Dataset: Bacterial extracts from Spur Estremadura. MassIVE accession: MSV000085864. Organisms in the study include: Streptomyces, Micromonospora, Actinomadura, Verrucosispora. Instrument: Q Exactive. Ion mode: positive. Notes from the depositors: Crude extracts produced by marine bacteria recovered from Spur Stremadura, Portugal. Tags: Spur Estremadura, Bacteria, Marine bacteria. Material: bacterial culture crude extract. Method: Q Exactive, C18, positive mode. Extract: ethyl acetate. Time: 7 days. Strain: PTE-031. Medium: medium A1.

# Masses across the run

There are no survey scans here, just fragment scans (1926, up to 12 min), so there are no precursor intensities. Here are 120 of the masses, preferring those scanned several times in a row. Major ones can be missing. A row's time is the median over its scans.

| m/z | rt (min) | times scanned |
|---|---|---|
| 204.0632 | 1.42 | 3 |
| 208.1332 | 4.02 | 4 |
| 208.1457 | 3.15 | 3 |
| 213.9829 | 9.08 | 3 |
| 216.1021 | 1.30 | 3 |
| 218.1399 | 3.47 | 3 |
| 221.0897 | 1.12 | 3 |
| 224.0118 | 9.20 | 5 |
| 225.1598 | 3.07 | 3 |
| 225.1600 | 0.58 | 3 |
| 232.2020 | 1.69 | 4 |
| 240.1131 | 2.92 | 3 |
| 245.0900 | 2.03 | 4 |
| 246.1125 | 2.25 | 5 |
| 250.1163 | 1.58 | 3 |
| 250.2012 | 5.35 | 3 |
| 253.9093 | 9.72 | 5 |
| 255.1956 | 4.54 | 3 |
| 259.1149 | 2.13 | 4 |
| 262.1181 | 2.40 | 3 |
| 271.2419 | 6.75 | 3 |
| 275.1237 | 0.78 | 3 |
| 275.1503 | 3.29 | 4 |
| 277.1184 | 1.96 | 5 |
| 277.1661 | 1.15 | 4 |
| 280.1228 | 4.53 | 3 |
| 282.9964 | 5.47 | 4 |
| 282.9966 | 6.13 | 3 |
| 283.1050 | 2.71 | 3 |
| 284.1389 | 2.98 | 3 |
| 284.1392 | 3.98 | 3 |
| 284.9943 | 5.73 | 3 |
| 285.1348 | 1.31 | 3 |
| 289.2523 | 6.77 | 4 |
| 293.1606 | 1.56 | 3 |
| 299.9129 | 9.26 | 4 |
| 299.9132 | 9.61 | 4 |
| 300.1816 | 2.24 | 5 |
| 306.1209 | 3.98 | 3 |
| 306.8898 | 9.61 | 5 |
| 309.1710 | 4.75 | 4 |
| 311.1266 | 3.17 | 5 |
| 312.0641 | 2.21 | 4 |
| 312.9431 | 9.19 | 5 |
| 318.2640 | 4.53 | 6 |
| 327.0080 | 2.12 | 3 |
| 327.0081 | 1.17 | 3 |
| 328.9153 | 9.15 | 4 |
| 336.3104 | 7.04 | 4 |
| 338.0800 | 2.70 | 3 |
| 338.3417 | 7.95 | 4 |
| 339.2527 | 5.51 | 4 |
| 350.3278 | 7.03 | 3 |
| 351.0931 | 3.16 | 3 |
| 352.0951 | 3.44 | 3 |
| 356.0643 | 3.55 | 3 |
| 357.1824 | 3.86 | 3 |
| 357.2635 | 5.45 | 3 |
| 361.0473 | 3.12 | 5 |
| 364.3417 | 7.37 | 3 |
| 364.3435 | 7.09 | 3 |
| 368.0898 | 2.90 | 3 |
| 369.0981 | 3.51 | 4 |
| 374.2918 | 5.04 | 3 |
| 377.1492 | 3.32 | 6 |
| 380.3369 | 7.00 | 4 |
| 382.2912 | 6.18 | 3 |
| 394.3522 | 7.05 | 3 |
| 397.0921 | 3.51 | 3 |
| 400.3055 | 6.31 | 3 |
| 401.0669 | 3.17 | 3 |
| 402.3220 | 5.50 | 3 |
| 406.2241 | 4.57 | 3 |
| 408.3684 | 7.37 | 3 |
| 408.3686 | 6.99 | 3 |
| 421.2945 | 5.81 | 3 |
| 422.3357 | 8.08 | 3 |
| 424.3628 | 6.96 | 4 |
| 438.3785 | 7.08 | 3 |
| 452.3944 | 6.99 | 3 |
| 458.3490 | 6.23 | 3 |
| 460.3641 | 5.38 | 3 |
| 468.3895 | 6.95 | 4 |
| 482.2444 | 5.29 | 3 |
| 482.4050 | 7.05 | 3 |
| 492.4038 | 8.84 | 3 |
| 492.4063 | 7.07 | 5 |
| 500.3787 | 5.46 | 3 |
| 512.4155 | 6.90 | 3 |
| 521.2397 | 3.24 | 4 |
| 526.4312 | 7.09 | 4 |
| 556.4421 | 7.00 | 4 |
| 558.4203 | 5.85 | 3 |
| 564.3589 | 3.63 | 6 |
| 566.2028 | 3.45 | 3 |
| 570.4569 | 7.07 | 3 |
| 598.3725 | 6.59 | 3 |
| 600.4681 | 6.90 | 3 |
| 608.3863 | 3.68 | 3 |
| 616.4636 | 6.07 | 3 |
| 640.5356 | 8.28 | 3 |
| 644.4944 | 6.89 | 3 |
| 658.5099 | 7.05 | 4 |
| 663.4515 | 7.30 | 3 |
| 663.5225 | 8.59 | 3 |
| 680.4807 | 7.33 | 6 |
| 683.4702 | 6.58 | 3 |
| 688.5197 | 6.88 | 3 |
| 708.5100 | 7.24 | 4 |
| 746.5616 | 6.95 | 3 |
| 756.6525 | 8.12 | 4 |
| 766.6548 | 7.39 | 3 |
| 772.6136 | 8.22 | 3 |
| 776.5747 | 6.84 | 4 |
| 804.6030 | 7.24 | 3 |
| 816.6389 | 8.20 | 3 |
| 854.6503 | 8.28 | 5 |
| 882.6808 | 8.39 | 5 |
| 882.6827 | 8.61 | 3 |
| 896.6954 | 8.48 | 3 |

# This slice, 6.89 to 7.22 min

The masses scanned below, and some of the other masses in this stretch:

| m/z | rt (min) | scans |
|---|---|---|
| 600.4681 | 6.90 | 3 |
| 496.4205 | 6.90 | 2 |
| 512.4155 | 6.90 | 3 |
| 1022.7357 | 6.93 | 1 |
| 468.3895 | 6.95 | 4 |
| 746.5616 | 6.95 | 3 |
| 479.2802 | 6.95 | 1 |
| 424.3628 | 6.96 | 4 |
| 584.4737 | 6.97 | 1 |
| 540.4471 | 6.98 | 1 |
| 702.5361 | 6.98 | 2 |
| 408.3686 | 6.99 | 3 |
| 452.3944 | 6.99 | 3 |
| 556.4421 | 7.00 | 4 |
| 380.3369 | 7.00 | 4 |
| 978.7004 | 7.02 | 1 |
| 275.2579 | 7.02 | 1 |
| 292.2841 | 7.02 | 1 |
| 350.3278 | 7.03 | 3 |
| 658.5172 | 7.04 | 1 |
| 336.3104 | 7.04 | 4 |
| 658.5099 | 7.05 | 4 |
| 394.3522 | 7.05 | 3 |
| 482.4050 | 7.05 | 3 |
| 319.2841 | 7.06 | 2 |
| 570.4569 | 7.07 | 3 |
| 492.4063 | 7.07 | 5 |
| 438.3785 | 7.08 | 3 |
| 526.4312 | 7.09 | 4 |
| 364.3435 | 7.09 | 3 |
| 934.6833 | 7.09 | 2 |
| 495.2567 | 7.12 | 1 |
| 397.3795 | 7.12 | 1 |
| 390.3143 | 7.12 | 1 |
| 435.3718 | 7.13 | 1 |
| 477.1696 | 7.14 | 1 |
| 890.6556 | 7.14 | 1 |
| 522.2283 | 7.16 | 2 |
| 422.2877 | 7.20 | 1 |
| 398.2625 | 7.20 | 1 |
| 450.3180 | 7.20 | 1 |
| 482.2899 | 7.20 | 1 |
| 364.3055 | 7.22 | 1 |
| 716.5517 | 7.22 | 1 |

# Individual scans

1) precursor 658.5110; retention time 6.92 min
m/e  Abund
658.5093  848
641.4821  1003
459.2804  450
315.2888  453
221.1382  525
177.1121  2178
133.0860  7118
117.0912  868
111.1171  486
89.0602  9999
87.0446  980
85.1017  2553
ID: [M+NH4]+ of C33H68O11; a weak lead is C13-Alcohol-10-ethoxylate, CCCCCCCCCCCCCOCCOCCOCCOCCOCCOCCOCCOCCOCCOCCO or something close to it.
Fragment ions: 658.5093: C33H72NO11+ (precursor); 641.4821: C33H69O11+ (NH3 lost); 459.2804: C20H43O11+; 315.2888: C19H39O3+; 221.1382: C10H21O5+; 177.1121: C8H17O4+; 133.0860: C6H13O3+; 117.0912: C6H13O2+; 111.1171: C8H15+; 89.0602: C4H9O2+; 87.0446: C4H7O2+; 85.1017: C6H13+
Possible structures for C33H68O11 [M+NH4]+ (probability): C13-Alcohol-10-ethoxylate, CCCCCCCCCCCCCOCCOCCOCCOCCOCCOCCOCCOCCOCCOCCO 0.41; CC(C)CCCCCCCCCCOCCOCCOCCOCCOCCOCCOCCOCCOCCOCCO 0.05; not listed 0.54

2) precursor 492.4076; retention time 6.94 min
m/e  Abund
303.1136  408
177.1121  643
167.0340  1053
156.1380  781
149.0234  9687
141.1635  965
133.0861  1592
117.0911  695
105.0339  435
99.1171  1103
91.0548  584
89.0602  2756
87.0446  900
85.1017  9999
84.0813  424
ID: C30H54NO4+; most likely C30H50O4 as [M+NH4]+. No structure assigned.
Fragment ions: 167.0340: C8H7O4+; 156.1380: C9H18NO+; 149.0234: C8H5O3+; 141.1635: C10H21+; 117.0911: C6H13O2+; 105.0339: C7H5O+; 99.1171: C7H15+; 91.0548: C7H7+; 87.0446: C4H7O2+; 85.1017: C6H13+
Possible structures for C30H50O4 [M+NH4]+ (probability): Diundecyl phthalate, CCCCCCCCCCCOC(=O)c1ccccc1C(=O)OCCCCCCCCCCC 0.04; bis(9-methyldecyl) benzene-1,4-dicarboxylate, CC(C)CCCCCCCCOC(=O)c1ccc(C(=O)OCCCCCCCCC(C)C)cc1 0.03; CCCCCCCCCCCCOC(=O)c1ccc(C(=O)OCCCCCCCCCC)cc1 (in silico) 0.03; not listed 0.90

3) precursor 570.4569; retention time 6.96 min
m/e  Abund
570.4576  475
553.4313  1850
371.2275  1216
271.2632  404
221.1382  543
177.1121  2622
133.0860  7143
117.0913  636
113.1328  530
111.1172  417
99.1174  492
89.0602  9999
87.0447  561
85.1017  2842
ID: C29H64NO9+; most likely C29H60O9 as [M+NH4]+. No structure assigned.
Fragment ions: 570.4576: C29H64NO9+ (precursor); 553.4313: C29H61O9+ (NH3 lost); 371.2275: C16H35O9+; 271.2632: C17H35O2+; 221.1382: C10H21O5+; 177.1121: C8H17O4+; 133.0860: C6H13O3+; 117.0913: C6H13O2+; 113.1328: C8H17+; 111.1172: C8H15+; 99.1174: C7H15+; 89.0602: C4H9O2+; 87.0447: C4H7O2+; 85.1017: C6H13+
Possible structures for C29H60O9 [M+NH4]+ (probability): CCCCCCCCCCCCCOCCOCCOCCOCCOCCOCCOCCOCCO 0.24; CCCCCCCCCCCCOCCOCCOCCOCCOCCOCCOCCOCCOC 0.04; CC(C)CCCCCCCCCCOCCOCCOCCOCCOCCOCCOCCOCCO 0.03; not listed 0.69

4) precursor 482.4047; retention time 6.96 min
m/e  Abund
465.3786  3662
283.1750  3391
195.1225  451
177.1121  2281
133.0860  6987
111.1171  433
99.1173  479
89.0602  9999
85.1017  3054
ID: C25H56NO7+; most likely C25H52O7 as [M+NH4]+. No structure assigned. Likely class: Organooxygen compounds.
Fragment ions: 465.3786: C25H53O7+ (NH3 lost); 283.1750: C12H27O7+; 195.1225: C8H19O5+; 111.1171: C8H15+; 99.1173: C7H15+; 85.1017: C6H13+

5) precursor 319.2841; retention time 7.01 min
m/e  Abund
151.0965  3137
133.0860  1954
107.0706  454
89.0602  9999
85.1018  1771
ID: Triethylene Glycol Monododecyl Ether, C18H38O4, [M+H]+, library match (level 2). SMILES CCCCCCCCCCCCOCCOCCOCCO The spectrum does not place double bonds or branches.
Fragment ions: 151.0965: C6H15O4+; 107.0706: C4H11O3+; 85.1018: C6H13+

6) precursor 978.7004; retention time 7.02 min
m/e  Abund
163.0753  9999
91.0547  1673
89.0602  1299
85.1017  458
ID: Small ions: 91.0547 C7H7+, 89.0602 C4H9O2+.

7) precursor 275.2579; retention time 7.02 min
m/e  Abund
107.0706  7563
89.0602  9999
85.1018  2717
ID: Likely 2-(2-dodecoxyethoxy)ethanol, CCCCCCCCCCCCOCCOCCO or a close isomer (C16H34O3, [M+H]+).
Fragment ions: 107.0706: C4H11O3+; 85.1018: C6H13+

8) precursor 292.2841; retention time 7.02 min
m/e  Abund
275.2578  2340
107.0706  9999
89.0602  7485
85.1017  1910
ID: Comes out with scan 7, and together they fit one molecule, C16H34O3, as [M+H]+ there and [M+NH4]+ here. [M+NH4]+ of C16H34O3; a weak lead is 2-(2-dodecoxyethoxy)ethanol, CCCCCCCCCCCCOCCOCCO or something close to it.
Fragment ions: 275.2578: C16H35O3+ (NH3 lost); 107.0706: C4H11O3+; 85.1017: C6H13+

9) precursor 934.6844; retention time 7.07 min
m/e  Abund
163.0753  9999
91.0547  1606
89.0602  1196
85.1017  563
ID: Small ions: 91.0547 C7H7+, 89.0602 C4H9O2+, 85.1017 C6H13+.

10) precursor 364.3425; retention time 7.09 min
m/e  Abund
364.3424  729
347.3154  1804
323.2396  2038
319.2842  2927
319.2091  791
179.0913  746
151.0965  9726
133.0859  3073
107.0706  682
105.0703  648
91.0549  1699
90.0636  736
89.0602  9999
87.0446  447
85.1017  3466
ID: [M+NH4]+ of C20H42O4; a weak lead is 2-[2-(2-tetradecoxyethoxy)ethoxy]ethanol, CCCCCCCCCCCCCCOCCOCCOCCO or something close to it. Likely class: Organooxygen compounds.
Fragment ions: 364.3424: C20H46NO4+ (precursor); 347.3154: C20H43O4+ (NH3 lost); 319.2842: C18H39O4+ (C2H7N lost); 151.0965: C6H15O4+; 107.0706: C4H11O3+; 105.0703: C8H9+; 91.0549: C7H7+; 87.0446: C4H7O2+; 85.1017: C6H13+

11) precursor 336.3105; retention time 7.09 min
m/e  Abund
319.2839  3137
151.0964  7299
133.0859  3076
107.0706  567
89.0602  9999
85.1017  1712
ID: Comes out with scan 5, and together they fit one molecule, C18H38O4, as [M+H]+ there and [M+NH4]+ here. [M+NH4]+ of C18H38O4; a weak lead is Triethylene Glycol Monododecyl Ether, CCCCCCCCCCCCOCCOCCOCCO or something close to it.
Fragment ions: 319.2839: C18H39O4+ (NH3 lost); 151.0964: C6H15O4+; 107.0706: C4H11O3+; 85.1017: C6H13+

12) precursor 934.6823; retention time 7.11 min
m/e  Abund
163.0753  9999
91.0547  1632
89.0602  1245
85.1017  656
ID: Small ions: 91.0547 C7H7+, 89.0602 C4H9O2+, 85.1017 C6H13+.

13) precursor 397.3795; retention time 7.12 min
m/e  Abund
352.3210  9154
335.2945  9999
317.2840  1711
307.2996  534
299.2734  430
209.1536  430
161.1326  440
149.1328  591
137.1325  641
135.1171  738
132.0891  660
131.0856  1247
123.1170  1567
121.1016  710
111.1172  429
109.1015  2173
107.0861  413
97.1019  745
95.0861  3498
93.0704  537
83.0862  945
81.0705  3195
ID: Candidate ion formulas, none certain: C24H49N2O2+, score 0.18. Losses from the precursor: C2H7N to 352.3210. Small ions: 149.1328 C11H17+, 137.1325 C10H17+, 135.1171 C10H15+, 131.0856 C10H11+, 123.1170 C9H15+, 121.1016 C9H13+, 109.1015 C8H13+, 97.1019 C7H13+, 95.0861 C7H11+, 93.0704 C7H9+, 83.0862 C6H11+, 81.0705 C6H9+.

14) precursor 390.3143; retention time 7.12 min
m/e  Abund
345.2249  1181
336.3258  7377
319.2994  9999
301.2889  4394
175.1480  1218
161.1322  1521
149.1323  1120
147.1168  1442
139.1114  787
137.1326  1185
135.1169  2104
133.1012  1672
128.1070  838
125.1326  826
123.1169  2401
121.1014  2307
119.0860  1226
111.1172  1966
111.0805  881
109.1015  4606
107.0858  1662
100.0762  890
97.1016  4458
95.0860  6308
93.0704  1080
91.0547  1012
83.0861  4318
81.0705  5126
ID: Small ions: 161.1322 C12H17+, 149.1323 C11H17+, 147.1168 C11H15+, 137.1326 C10H17+, 135.1169 C10H15+, 133.1012 C10H13+, 125.1326 C9H17+, 123.1169 C9H15+, 121.1014 C9H13+, 119.0860 C9H11+, 111.1172 C8H15+, 109.1015 C8H13+, 107.0858 C8H11+, 100.0762 C5H10NO+, 97.1016 C7H13+, 95.0860 C7H11+, 93.0704 C7H9+, 91.0547 C7H7+, 83.0861 C6H11+, 81.0705 C6H9+.

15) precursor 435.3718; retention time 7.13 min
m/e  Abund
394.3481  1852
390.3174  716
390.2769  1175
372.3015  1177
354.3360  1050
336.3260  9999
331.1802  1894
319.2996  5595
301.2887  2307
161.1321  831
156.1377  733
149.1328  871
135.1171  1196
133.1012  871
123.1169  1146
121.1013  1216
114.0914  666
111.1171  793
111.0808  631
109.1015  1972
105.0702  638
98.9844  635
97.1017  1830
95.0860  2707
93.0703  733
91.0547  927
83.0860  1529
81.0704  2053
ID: Small ions: 161.1321 C12H17+, 149.1328 C11H17+, 135.1171 C10H15+, 133.1012 C10H13+, 123.1169 C9H15+, 121.1013 C9H13+, 111.1171 C8H15+, 111.0808 C7H11O+, 109.1015 C8H13+, 105.0702 C8H9+, 97.1017 C7H13+, 95.0860 C7H11+, 93.0703 C7H9+, 91.0547 C7H7+, 83.0860 C6H11+, 81.0704 C6H9+.

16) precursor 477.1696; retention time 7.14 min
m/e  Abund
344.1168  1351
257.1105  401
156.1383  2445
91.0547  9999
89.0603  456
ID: Candidate ion formulas, none certain: C19H29N2O12+, score 0.19. Small ions: 91.0547 C7H7+.

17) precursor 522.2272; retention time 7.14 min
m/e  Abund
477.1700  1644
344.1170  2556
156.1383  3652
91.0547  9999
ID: Losses from the precursor: C2H7N to 477.1700. Small ions: 91.0547 C7H7+.

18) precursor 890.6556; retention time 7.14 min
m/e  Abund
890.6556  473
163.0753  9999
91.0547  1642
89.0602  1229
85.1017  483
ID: Small ions: 91.0547 C7H7+, 89.0602 C4H9O2+.

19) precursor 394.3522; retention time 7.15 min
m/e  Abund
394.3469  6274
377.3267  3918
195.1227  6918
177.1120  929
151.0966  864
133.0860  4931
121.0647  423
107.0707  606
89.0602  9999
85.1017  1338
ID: Losses from the precursor: NH3 to 377.3267. Small ions: 107.0707 C4H11O3+, 89.0602 C4H9O2+, 85.1017 C6H13+.

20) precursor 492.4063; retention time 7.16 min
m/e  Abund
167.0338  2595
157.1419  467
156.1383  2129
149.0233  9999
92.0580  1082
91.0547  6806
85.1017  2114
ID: Ion formula probably C30H54NO4+. This scan alone may not settle the call.
Fragment ions: 167.0338: C8H7O4+; 156.1383: C9H18NO+; 149.0233: C8H5O3+; 91.0547: C7H7+; 85.1017: C6H13+

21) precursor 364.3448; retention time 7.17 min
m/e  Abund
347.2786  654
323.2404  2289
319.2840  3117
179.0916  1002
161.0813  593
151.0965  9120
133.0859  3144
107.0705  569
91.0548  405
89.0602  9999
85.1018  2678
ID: [M+NH4]+ of C20H42O4; a weak lead is 2-[2-(2-tetradecoxyethoxy)ethoxy]ethanol, CCCCCCCCCCCCCCOCCOCCOCCO or something close to it. Likely class: Organooxygen compounds.
Fragment ions: 319.2840: C18H39O4+ (C2H7N lost); 151.0965: C6H15O4+; 107.0705: C4H11O3+; 91.0548: C7H7+; 85.1018: C6H13+

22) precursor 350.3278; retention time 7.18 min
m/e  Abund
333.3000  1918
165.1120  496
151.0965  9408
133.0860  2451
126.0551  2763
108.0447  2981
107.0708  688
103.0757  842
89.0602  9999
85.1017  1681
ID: [M+NH4]+ of C19H40O4; a weak lead is 2-[2-(2-tridecoxyethoxy)ethoxy]ethanol, CCCCCCCCCCCCCOCCOCCOCCO or something close to it.
Fragment ions: 333.3000: C19H41O4+ (NH3 lost); 165.1120: C7H17O4+; 151.0965: C6H15O4+; 107.0708: C4H11O3+; 103.0757: C5H11O2+; 85.1017: C6H13+

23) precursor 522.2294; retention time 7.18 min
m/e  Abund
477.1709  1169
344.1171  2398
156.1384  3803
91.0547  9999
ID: Candidate ion formulas, none certain: C21H36N3O12+, score 0.10. Losses from the precursor: C2H7N to 477.1709. Small ions: 91.0547 C7H7+.

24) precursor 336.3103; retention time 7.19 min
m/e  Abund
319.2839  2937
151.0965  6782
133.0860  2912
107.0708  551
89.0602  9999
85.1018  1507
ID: Comes out with scan 5, and the two masses fit one molecule, C18H38O4, as [M+H]+ there and [M+NH4]+ here. [M+NH4]+ of C18H38O4; a weak lead is Triethylene Glycol Monododecyl Ether, CCCCCCCCCCCCOCCOCCOCCO or something close to it.
Fragment ions: 319.2839: C18H39O4+ (NH3 lost); 151.0965: C6H15O4+; 107.0708: C4H11O3+; 85.1018: C6H13+

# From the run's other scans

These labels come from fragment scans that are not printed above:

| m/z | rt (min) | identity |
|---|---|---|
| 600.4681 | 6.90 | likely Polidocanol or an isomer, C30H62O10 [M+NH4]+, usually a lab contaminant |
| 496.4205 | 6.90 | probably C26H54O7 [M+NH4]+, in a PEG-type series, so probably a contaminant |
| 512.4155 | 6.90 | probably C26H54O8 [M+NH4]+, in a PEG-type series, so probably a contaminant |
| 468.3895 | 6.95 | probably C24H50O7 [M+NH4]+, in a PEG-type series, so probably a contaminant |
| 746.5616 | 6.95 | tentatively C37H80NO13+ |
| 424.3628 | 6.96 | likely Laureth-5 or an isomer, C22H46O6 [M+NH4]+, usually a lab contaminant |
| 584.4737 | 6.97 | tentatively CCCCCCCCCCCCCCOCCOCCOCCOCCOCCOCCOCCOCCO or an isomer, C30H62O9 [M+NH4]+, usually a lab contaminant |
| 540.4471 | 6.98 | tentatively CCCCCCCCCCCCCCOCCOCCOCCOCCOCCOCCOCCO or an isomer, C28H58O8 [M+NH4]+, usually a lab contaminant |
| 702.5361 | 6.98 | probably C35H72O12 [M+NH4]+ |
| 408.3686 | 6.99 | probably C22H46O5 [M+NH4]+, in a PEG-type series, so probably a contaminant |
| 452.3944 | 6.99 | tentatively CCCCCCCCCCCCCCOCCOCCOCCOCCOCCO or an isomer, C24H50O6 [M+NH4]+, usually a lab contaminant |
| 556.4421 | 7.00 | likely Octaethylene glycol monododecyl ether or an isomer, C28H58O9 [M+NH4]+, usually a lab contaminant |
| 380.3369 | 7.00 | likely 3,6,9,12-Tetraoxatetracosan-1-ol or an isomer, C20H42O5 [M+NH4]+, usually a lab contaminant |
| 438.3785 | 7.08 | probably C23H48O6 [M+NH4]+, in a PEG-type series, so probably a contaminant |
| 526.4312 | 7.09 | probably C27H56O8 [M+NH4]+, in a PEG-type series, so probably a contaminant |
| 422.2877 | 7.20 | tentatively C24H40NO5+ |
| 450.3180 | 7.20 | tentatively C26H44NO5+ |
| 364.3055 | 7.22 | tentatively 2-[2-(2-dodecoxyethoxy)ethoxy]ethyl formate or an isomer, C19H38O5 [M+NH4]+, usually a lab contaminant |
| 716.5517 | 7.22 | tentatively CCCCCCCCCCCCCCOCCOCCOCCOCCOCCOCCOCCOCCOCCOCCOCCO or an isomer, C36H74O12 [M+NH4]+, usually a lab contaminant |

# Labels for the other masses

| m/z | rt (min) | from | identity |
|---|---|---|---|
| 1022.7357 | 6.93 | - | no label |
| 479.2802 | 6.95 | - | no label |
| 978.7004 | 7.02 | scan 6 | no label |
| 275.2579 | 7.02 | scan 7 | likely 2-(2-dodecoxyethoxy)ethanol or an isomer, C16H34O3 [M+H]+, usually a lab contaminant |
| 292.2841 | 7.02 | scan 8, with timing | probably [M+NH4]+ of the molecule that gives 275.2579 (likely 2-(2-dodecoxyethoxy)ethanol or an isomer), usually a lab contaminant |
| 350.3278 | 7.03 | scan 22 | tentatively 2-[2-(2-tridecoxyethoxy)ethoxy]ethanol or an isomer, C19H40O4 [M+NH4]+, usually a lab contaminant |
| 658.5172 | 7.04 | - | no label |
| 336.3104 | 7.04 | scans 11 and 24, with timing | probably [M+NH4]+ of the molecule that gives 319.2841 (putatively Triethylene Glycol Monododecyl Ether or an isomer), usually a lab contaminant |
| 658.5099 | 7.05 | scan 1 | tentatively C13-Alcohol-10-ethoxylate or an isomer, C33H68O11 [M+NH4]+, usually a lab contaminant |
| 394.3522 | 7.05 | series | probably a PEG-type polymer or detergent, in a series 44.026 Da apart in neutral mass |
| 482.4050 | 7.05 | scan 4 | probably C25H52O7 [M+NH4]+, in a PEG-type series, so probably a contaminant |
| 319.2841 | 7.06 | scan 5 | putatively Triethylene Glycol Monododecyl Ether or an isomer, C18H38O4 [M+H]+, usually a lab contaminant |
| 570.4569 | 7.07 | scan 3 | probably C29H60O9 [M+NH4]+, in a PEG-type series, so probably a contaminant |
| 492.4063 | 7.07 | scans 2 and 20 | probably C30H50O4 [M+NH4]+ |
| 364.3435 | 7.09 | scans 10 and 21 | tentatively 2-[2-(2-tetradecoxyethoxy)ethoxy]ethanol or an isomer, C20H42O4 [M+NH4]+, usually a lab contaminant |
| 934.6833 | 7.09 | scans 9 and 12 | no label |
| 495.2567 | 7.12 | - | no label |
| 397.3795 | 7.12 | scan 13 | no label |
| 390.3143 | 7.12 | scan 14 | no label |
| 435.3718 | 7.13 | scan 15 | no label |
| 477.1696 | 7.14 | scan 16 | no label |
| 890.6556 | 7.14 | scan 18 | no label |
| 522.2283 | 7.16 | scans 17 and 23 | no label |
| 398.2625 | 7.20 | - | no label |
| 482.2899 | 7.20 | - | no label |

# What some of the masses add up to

- At 7.02 min, 2 masses probably come from one molecule, likely 2-(2-dodecoxyethoxy)ethanol or an isomer (C16H34O3), usually a lab contaminant: 275.2579 [M+H]+ and 292.2841 [M+NH4]+.
- At 7.06 min, 2 masses probably come from one molecule, putatively Triethylene Glycol Monododecyl Ether or an isomer (C18H38O4), usually a lab contaminant: 319.2841 [M+H]+ and 336.3104 [M+NH4]+.